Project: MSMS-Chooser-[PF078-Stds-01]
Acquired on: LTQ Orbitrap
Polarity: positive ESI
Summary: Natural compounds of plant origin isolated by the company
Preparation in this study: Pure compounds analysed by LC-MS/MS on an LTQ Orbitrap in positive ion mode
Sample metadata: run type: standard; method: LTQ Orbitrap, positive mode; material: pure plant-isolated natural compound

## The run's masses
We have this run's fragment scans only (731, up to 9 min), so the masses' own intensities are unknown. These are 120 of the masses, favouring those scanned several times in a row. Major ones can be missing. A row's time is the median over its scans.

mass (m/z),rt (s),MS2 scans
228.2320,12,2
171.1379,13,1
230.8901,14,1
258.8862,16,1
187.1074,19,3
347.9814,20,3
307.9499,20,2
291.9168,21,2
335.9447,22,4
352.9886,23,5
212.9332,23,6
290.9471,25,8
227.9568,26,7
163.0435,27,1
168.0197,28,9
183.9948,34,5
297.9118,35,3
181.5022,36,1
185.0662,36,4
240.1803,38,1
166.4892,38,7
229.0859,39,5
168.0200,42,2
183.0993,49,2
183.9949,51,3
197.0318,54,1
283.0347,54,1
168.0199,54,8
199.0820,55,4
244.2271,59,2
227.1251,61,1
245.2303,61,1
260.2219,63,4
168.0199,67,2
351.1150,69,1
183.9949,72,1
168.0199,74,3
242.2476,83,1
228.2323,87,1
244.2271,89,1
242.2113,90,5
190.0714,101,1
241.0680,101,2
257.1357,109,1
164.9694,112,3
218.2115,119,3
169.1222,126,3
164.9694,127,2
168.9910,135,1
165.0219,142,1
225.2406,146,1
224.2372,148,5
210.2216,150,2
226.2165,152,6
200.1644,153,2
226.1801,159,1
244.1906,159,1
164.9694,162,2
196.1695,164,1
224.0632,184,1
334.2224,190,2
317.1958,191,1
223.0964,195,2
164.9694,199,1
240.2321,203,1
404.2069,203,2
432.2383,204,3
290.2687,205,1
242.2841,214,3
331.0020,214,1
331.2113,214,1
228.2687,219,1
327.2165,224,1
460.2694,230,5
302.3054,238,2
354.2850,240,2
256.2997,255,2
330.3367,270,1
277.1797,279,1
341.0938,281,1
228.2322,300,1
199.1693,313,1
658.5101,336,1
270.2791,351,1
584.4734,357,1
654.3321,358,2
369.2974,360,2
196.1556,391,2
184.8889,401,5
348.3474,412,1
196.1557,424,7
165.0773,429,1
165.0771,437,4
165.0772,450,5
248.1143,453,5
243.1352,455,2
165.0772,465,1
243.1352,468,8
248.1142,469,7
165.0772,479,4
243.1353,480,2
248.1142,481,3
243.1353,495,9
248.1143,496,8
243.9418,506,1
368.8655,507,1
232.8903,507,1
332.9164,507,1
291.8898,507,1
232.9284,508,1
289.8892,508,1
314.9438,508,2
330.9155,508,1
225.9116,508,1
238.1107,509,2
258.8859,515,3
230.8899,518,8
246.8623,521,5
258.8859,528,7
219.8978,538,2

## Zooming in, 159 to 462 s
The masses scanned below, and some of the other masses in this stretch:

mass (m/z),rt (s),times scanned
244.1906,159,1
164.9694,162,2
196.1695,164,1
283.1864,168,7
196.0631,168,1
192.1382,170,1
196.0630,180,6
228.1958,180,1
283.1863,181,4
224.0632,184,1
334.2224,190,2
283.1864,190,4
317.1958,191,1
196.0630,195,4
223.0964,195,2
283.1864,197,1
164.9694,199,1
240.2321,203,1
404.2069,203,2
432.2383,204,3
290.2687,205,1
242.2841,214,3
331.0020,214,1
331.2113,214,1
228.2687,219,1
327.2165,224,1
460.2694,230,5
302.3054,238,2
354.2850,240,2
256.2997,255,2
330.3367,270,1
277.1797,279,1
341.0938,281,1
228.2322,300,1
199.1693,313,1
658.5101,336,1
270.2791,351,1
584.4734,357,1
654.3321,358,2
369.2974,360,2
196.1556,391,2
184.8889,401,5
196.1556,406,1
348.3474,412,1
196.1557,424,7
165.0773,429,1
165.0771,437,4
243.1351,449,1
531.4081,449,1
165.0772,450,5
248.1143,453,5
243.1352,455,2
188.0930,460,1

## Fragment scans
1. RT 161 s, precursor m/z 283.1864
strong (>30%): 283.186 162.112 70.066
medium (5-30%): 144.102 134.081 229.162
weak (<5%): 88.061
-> Likely Bis-tris propane, OCC(CO)(CO)NCCCNC(CO)(CO)CO (C11H26N2O6, [M+H]+).
Annotated peaks:
- 283.186: C11H27N2O6+ precursor
- 162.112: C7H16NO3+ (loss of C4H11NO3)
- 144.102: C7H14NO2+
- 134.081: C5H12NO3+ (loss of C6H15NO3)
- 70.066: C4H8N+
Structure candidates for C11H26N2O6 [M+H]+, most likely first:
- Bis-tris propane, OCC(CO)(CO)NCCCNC(CO)(CO)CO, p=0.72
- none of these, p=0.28

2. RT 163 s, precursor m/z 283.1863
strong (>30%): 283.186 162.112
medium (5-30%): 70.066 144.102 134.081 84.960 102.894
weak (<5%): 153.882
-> Likely Bis-tris propane, OCC(CO)(CO)NCCCNC(CO)(CO)CO (C11H26N2O6, [M+H]+). Likely class: Organonitrogen compounds.
Annotated peaks:
- 283.186: C11H27N2O6+ precursor
- 162.112: C7H16NO3+ (loss of C4H11NO3)
- 144.102: C7H14NO2+
- 134.081: C5H12NO3+ (loss of C6H15NO3)
- 70.066: C4H8N+
Structure candidates for C11H26N2O6 [M+H]+, most likely first:
- Bis-tris propane, OCC(CO)(CO)NCCCNC(CO)(CO)CO, p=0.72
- none of these, p=0.28

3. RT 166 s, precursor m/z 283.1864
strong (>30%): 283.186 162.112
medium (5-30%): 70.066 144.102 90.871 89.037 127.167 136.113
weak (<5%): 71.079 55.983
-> Likely Bis-tris propane, OCC(CO)(CO)NCCCNC(CO)(CO)CO (C11H26N2O6, [M+H]+). Likely class: Organonitrogen compounds.
Annotated peaks:
- 283.186: C11H27N2O6+ precursor
- 162.112: C7H16NO3+ (loss of C4H11NO3)
- 144.102: C7H14NO2+
- 136.113: C9H14N+
- 70.066: C4H8N+
Structure candidates for C11H26N2O6 [M+H]+, most likely first:
- Bis-tris propane, OCC(CO)(CO)NCCCNC(CO)(CO)CO, p=0.72
- none of these, p=0.28

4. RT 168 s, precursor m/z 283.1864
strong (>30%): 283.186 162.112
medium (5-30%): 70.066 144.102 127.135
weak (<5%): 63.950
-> Likely Bis-tris propane, OCC(CO)(CO)NCCCNC(CO)(CO)CO (C11H26N2O6, [M+H]+). Likely class: Organonitrogen compounds.
Annotated peaks:
- 283.186: C11H27N2O6+ precursor
- 162.112: C7H16NO3+ (loss of C4H11NO3)
- 144.102: C7H14NO2+
- 70.066: C4H8N+
Structure candidates for C11H26N2O6 [M+H]+, most likely first:
- Bis-tris propane, OCC(CO)(CO)NCCCNC(CO)(CO)CO, p=0.73
- none of these, p=0.27

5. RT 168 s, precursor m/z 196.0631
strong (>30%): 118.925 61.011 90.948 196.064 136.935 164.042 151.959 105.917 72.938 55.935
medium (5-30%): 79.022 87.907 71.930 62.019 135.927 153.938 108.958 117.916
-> Tentative composition C6H14NO4S+. This spectrum alone may not be enough to confirm it. Some main peaks are unassigned, so the spectrum may be mixed.

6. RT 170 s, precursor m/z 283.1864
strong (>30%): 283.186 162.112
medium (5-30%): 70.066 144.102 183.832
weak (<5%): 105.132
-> Likely Bis-tris propane, OCC(CO)(CO)NCCCNC(CO)(CO)CO (C11H26N2O6, [M+H]+). Likely class: Organonitrogen compounds.
Annotated peaks:
- 283.186: C11H27N2O6+ precursor
- 162.112: C7H16NO3+ (loss of C4H11NO3)
- 144.102: C7H14NO2+
- 70.066: C4H8N+
Structure candidates for C11H26N2O6 [M+H]+, most likely first:
- Bis-tris propane, OCC(CO)(CO)NCCCNC(CO)(CO)CO, p=0.73
- none of these, p=0.27

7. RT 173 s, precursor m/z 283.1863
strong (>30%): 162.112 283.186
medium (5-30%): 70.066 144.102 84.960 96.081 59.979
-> Likely Bis-tris propane, OCC(CO)(CO)NCCCNC(CO)(CO)CO (C11H26N2O6, [M+H]+).
Annotated peaks:
- 283.186: C11H27N2O6+ precursor
- 162.112: C7H16NO3+ (loss of C4H11NO3)
- 144.102: C7H14NO2+
- 96.081: C6H10N+
- 70.066: C4H8N+
Structure candidates for C11H26N2O6 [M+H]+, most likely first:
- Bis-tris propane, OCC(CO)(CO)NCCCNC(CO)(CO)CO, p=0.72
- none of these, p=0.28

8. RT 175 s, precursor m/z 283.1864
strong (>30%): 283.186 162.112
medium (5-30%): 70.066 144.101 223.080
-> Likely Bis-tris propane, OCC(CO)(CO)NCCCNC(CO)(CO)CO (C11H26N2O6, [M+H]+).
Annotated peaks:
- 283.186: C11H27N2O6+ precursor
- 162.112: C7H16NO3+ (loss of C4H11NO3)
- 144.101: C7H14NO2+
- 70.066: C4H8N+
Structure candidates for C11H26N2O6 [M+H]+, most likely first:
- Bis-tris propane, OCC(CO)(CO)NCCCNC(CO)(CO)CO, p=0.73
- none of these, p=0.27

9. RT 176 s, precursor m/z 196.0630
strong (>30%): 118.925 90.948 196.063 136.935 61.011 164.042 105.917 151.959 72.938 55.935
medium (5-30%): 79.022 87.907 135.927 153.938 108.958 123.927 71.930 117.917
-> Tentative composition C6H14NO4S+. This spectrum alone may not be enough to confirm it. Some main peaks are unassigned, so the spectrum may be mixed.

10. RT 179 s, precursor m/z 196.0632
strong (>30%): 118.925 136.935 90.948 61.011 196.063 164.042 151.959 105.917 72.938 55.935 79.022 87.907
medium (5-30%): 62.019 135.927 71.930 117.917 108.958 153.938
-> Tentative composition C6H14NO4S+. This spectrum alone may not be enough to confirm it. Some main peaks are unassigned, so the spectrum may be mixed.

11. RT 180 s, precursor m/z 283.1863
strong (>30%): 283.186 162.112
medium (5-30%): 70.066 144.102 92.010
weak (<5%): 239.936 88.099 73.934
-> Likely Bis-tris propane, OCC(CO)(CO)NCCCNC(CO)(CO)CO (C11H26N2O6, [M+H]+). Likely class: Organonitrogen compounds.
Annotated peaks:
- 283.186: C11H27N2O6+ precursor
- 162.112: C7H16NO3+ (loss of C4H11NO3)
- 144.102: C7H14NO2+
- 70.066: C4H8N+
Structure candidates for C11H26N2O6 [M+H]+, most likely first:
- Bis-tris propane, OCC(CO)(CO)NCCCNC(CO)(CO)CO, p=0.72
- none of these, p=0.28

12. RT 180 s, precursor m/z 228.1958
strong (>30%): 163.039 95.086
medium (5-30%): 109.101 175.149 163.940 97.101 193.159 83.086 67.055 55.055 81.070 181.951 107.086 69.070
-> The ion is C13H26NO2+.
Annotated peaks:
- 193.159: C13H21O+ (loss of H2O + NH3)
- 175.149: C13H19+ (loss of 2 H2O + NH3)
- 109.101: C8H13+ (loss of C5H13NO2)
- 107.086: C8H11+
- 97.101: C7H13+ (loss of C6H13NO2)
- 95.086: C7H11+ (loss of C6H15NO2)
- 83.086: C6H11+ (loss of C7H15NO2)
- 81.070: C6H9+ (loss of C7H17NO2)
- 69.070: C5H9+ (loss of C8H17NO2)
- 67.055: C5H7+ (loss of C8H19NO2)
- 55.055: C4H7+ (loss of C9H19NO2)

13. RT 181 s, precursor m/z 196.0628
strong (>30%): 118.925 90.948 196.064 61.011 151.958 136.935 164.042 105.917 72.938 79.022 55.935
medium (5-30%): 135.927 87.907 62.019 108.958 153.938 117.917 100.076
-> Tentative composition C6H14NO4S+. This spectrum alone may not be enough to confirm it. Some main peaks are unassigned, so the spectrum may be mixed.

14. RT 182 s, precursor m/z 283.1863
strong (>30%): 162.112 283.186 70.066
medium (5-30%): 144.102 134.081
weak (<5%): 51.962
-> Likely Bis-tris propane, OCC(CO)(CO)NCCCNC(CO)(CO)CO (C11H26N2O6, [M+H]+). Likely class: Organonitrogen compounds.
Annotated peaks:
- 283.186: C11H27N2O6+ precursor
- 162.112: C7H16NO3+ (loss of C4H11NO3)
- 144.102: C7H14NO2+
- 134.081: C5H12NO3+ (loss of C6H15NO3)
- 70.066: C4H8N+
Structure candidates for C11H26N2O6 [M+H]+, most likely first:
- Bis-tris propane, OCC(CO)(CO)NCCCNC(CO)(CO)CO, p=0.73
- none of these, p=0.27

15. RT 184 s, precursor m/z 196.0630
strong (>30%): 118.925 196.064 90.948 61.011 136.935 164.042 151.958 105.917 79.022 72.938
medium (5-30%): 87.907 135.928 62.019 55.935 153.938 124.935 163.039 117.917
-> Tentative composition C6H14NO4S+. This spectrum alone may not be enough to confirm it. Some main peaks are unassigned, so the spectrum may be mixed.

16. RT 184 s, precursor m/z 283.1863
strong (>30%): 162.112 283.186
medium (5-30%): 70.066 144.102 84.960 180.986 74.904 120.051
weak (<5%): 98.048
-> Likely Bis-tris propane, OCC(CO)(CO)NCCCNC(CO)(CO)CO (C11H26N2O6, [M+H]+).
Annotated peaks:
- 283.186: C11H27N2O6+ precursor
- 162.112: C7H16NO3+ (loss of C4H11NO3)
- 144.102: C7H14NO2+
- 70.066: C4H8N+
Structure candidates for C11H26N2O6 [M+H]+, most likely first:
- Bis-tris propane, OCC(CO)(CO)NCCCNC(CO)(CO)CO, p=0.72
- none of these, p=0.28

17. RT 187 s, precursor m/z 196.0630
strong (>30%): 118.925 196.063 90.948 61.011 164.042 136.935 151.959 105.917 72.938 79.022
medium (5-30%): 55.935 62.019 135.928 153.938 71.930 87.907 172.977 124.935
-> Tentative composition C6H14NO4S+. This spectrum alone may not be enough to confirm it. Some main peaks are unassigned, so the spectrum may be mixed.

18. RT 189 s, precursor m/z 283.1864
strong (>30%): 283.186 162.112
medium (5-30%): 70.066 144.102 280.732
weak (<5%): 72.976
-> Likely Bis-tris propane, OCC(CO)(CO)NCCCNC(CO)(CO)CO (C11H26N2O6, [M+H]+). Likely class: Organonitrogen compounds.
Annotated peaks:
- 283.186: C11H27N2O6+ precursor
- 162.112: C7H16NO3+ (loss of C4H11NO3)
- 144.102: C7H14NO2+
- 70.066: C4H8N+
Structure candidates for C11H26N2O6 [M+H]+, most likely first:
- Bis-tris propane, OCC(CO)(CO)NCCCNC(CO)(CO)CO, p=0.73
- none of these, p=0.27

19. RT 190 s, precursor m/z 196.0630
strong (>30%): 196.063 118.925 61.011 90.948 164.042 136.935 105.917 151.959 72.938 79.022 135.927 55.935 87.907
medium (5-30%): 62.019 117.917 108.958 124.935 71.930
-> Tentative composition C6H14NO4S+. This spectrum alone may not be enough to confirm it. Some main peaks are unassigned, so the spectrum may be mixed.

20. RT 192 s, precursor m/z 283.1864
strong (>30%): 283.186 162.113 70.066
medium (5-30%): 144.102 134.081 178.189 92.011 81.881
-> Likely Bis-tris propane, OCC(CO)(CO)NCCCNC(CO)(CO)CO (C11H26N2O6, [M+H]+).
Annotated peaks:
- 283.186: C11H27N2O6+ precursor
- 162.113: C7H16NO3+ (loss of C4H11NO3)
- 144.102: C7H14NO2+
- 134.081: C5H12NO3+ (loss of C6H15NO3)
- 70.066: C4H8N+
Structure candidates for C11H26N2O6 [M+H]+, most likely first:
- Bis-tris propane, OCC(CO)(CO)NCCCNC(CO)(CO)CO, p=0.72
- none of these, p=0.28

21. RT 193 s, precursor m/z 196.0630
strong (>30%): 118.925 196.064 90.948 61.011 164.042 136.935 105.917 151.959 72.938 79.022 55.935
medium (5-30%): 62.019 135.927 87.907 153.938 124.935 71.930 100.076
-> Tentative composition C6H14NO4S+. This spectrum alone may not be enough to confirm it. Some main peaks are unassigned, so the spectrum may be mixed.

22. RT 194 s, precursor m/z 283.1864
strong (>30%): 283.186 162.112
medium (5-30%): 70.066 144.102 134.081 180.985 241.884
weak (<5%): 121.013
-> Likely Bis-tris propane, OCC(CO)(CO)NCCCNC(CO)(CO)CO (C11H26N2O6, [M+H]+). Likely class: Organonitrogen compounds.
Annotated peaks:
- 283.186: C11H27N2O6+ precursor
- 162.112: C7H16NO3+ (loss of C4H11NO3)
- 144.102: C7H14NO2+
- 134.081: C5H12NO3+ (loss of C6H15NO3)
- 121.013: C3H5O5+
- 70.066: C4H8N+
Structure candidates for C11H26N2O6 [M+H]+, most likely first:
- Bis-tris propane, OCC(CO)(CO)NCCCNC(CO)(CO)CO, p=0.72
- none of these, p=0.28

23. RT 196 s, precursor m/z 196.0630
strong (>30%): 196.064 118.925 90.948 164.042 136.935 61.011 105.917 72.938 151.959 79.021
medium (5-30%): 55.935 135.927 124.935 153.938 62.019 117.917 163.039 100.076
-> Tentative composition C6H14NO4S+. This spectrum alone may not be enough to confirm it. Some main peaks are unassigned, so the spectrum may be mixed.

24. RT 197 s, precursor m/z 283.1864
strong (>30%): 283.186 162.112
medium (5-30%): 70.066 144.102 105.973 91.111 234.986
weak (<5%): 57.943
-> Likely Bis-tris propane, OCC(CO)(CO)NCCCNC(CO)(CO)CO (C11H26N2O6, [M+H]+). Likely class: Organonitrogen compounds.
Annotated peaks:
- 283.186: C11H27N2O6+ precursor
- 162.112: C7H16NO3+ (loss of C4H11NO3)
- 144.102: C7H14NO2+
- 70.066: C4H8N+
Structure candidates for C11H26N2O6 [M+H]+, most likely first:
- Bis-tris propane, OCC(CO)(CO)NCCCNC(CO)(CO)CO, p=0.72
- none of these, p=0.28

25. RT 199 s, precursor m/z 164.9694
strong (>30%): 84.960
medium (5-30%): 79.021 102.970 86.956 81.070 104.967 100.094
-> Likely inorganic or metal-containing ion.

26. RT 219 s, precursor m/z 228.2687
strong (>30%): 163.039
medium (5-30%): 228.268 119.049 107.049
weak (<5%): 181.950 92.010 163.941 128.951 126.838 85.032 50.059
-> Tentative composition C15H34N+. Some main peaks are unassigned, so the spectrum may be mixed.

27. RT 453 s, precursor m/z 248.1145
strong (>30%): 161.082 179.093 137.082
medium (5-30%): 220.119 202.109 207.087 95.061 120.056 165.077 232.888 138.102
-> Tentative composition C11H14N5O2+.
Annotated peaks:
- 220.119: C10H14N5O+ (loss of CO)
- 207.087: C9H11N4O2+ (loss of C2H3N)
- 202.109: C10H12N5+ (loss of CH2O2)
- 179.093: C8H11N4O+ (loss of C3H3NO)
- 165.077: C7H9N4O+ (loss of C4H5NO)
- 161.082: C8H9N4+ (loss of C3H5NO2)
- 138.102: C7H12N3+ (loss of C4H2N2O2)
- 137.082: C6H9N4+ (loss of C5H5NO2)
- 120.056: C6H6N3+ (loss of C5H8N2O2)
- 95.061: C5H7N2+ (loss of C6H7N3O2)

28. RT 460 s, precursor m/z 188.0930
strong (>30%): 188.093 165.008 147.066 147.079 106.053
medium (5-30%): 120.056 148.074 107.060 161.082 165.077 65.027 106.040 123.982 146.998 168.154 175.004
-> The ion is C9H10N5+. This scan alone may not settle the call.
Annotated peaks:
- 188.093: C9H10N5+ precursor
- 161.082: C8H9N4+ (loss of HCN)
- 148.074: C7H8N4+•
- 147.079: C8H9N3+•
- 147.066: C7H7N4+ (loss of C2H3N)
- 120.056: C6H6N3+ (loss of C3H4N2)
- 107.060: C6H7N2+ (loss of C3H3N3)
- 106.053: C6H6N2+•
- 106.040: C5H4N3+ (loss of C4H6N2)
- 65.027: C4H3N+•

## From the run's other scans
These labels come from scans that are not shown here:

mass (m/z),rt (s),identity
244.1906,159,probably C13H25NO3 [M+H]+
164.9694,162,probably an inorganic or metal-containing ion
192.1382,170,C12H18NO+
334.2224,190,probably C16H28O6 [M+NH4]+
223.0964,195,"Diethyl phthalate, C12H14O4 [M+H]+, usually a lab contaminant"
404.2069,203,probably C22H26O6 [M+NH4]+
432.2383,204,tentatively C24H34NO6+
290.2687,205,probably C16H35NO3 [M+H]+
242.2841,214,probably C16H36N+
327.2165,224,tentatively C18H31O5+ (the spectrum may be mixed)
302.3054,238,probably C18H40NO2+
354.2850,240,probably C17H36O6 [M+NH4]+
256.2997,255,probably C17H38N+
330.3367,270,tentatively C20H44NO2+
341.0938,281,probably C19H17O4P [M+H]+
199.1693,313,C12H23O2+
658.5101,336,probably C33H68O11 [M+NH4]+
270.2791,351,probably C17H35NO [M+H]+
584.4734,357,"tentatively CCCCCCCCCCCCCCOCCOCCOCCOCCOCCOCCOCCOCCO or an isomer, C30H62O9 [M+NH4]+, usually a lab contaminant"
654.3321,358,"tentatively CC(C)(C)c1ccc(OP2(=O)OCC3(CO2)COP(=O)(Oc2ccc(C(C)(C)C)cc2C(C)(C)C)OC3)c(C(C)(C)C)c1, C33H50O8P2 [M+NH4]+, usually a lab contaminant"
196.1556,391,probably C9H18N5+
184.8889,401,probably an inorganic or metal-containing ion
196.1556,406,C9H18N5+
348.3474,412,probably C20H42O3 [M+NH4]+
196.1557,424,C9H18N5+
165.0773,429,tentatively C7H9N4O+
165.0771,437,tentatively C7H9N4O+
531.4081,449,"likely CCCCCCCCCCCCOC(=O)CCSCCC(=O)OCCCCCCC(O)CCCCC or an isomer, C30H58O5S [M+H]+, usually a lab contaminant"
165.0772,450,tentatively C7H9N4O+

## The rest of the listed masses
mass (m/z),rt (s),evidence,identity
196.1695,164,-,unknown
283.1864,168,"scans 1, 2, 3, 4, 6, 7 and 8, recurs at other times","likely Bis-tris propane, C11H26N2O6 [M+H]+, usually a lab contaminant (perhaps background, or a peak's tail)"
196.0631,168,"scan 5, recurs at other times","tentatively C6H14NO4S+ (the spectrum may be mixed) (perhaps background, or a peak's tail)"
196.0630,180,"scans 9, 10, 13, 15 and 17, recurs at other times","tentatively C6H14NO4S+ (the spectrum may be mixed) (perhaps background, or a peak's tail)"
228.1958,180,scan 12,C13H26NO2+
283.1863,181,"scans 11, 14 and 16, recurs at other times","likely Bis-tris propane, C11H26N2O6 [M+H]+, usually a lab contaminant (perhaps background, or a peak's tail)"
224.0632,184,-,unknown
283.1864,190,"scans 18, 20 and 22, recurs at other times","likely Bis-tris propane, C11H26N2O6 [M+H]+, usually a lab contaminant (perhaps background, or a peak's tail)"
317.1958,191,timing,probably [M+H]+ of the molecule that gives 334.2224 (C16H28O6)
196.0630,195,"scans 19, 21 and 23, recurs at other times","tentatively C6H14NO4S+ (the spectrum may be mixed) (perhaps background, or a peak's tail)"
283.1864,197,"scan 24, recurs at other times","likely Bis-tris propane, C11H26N2O6 [M+H]+, usually a lab contaminant (perhaps background, or a peak's tail)"
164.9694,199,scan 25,probably an inorganic or metal-containing ion
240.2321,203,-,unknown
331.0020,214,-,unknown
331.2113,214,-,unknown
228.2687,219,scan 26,tentatively C15H34N+ (the spectrum may be mixed)
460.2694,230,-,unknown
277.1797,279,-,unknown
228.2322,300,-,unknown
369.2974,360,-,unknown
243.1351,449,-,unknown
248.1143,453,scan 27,tentatively C11H14N5O2+
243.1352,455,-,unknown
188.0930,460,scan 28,probably C9H10N5+

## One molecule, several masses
- At 190 s, 2 masses probably come from one molecule, C16H28O6: 334.2224 [M+NH4]+ and 317.1958 [M+H]+.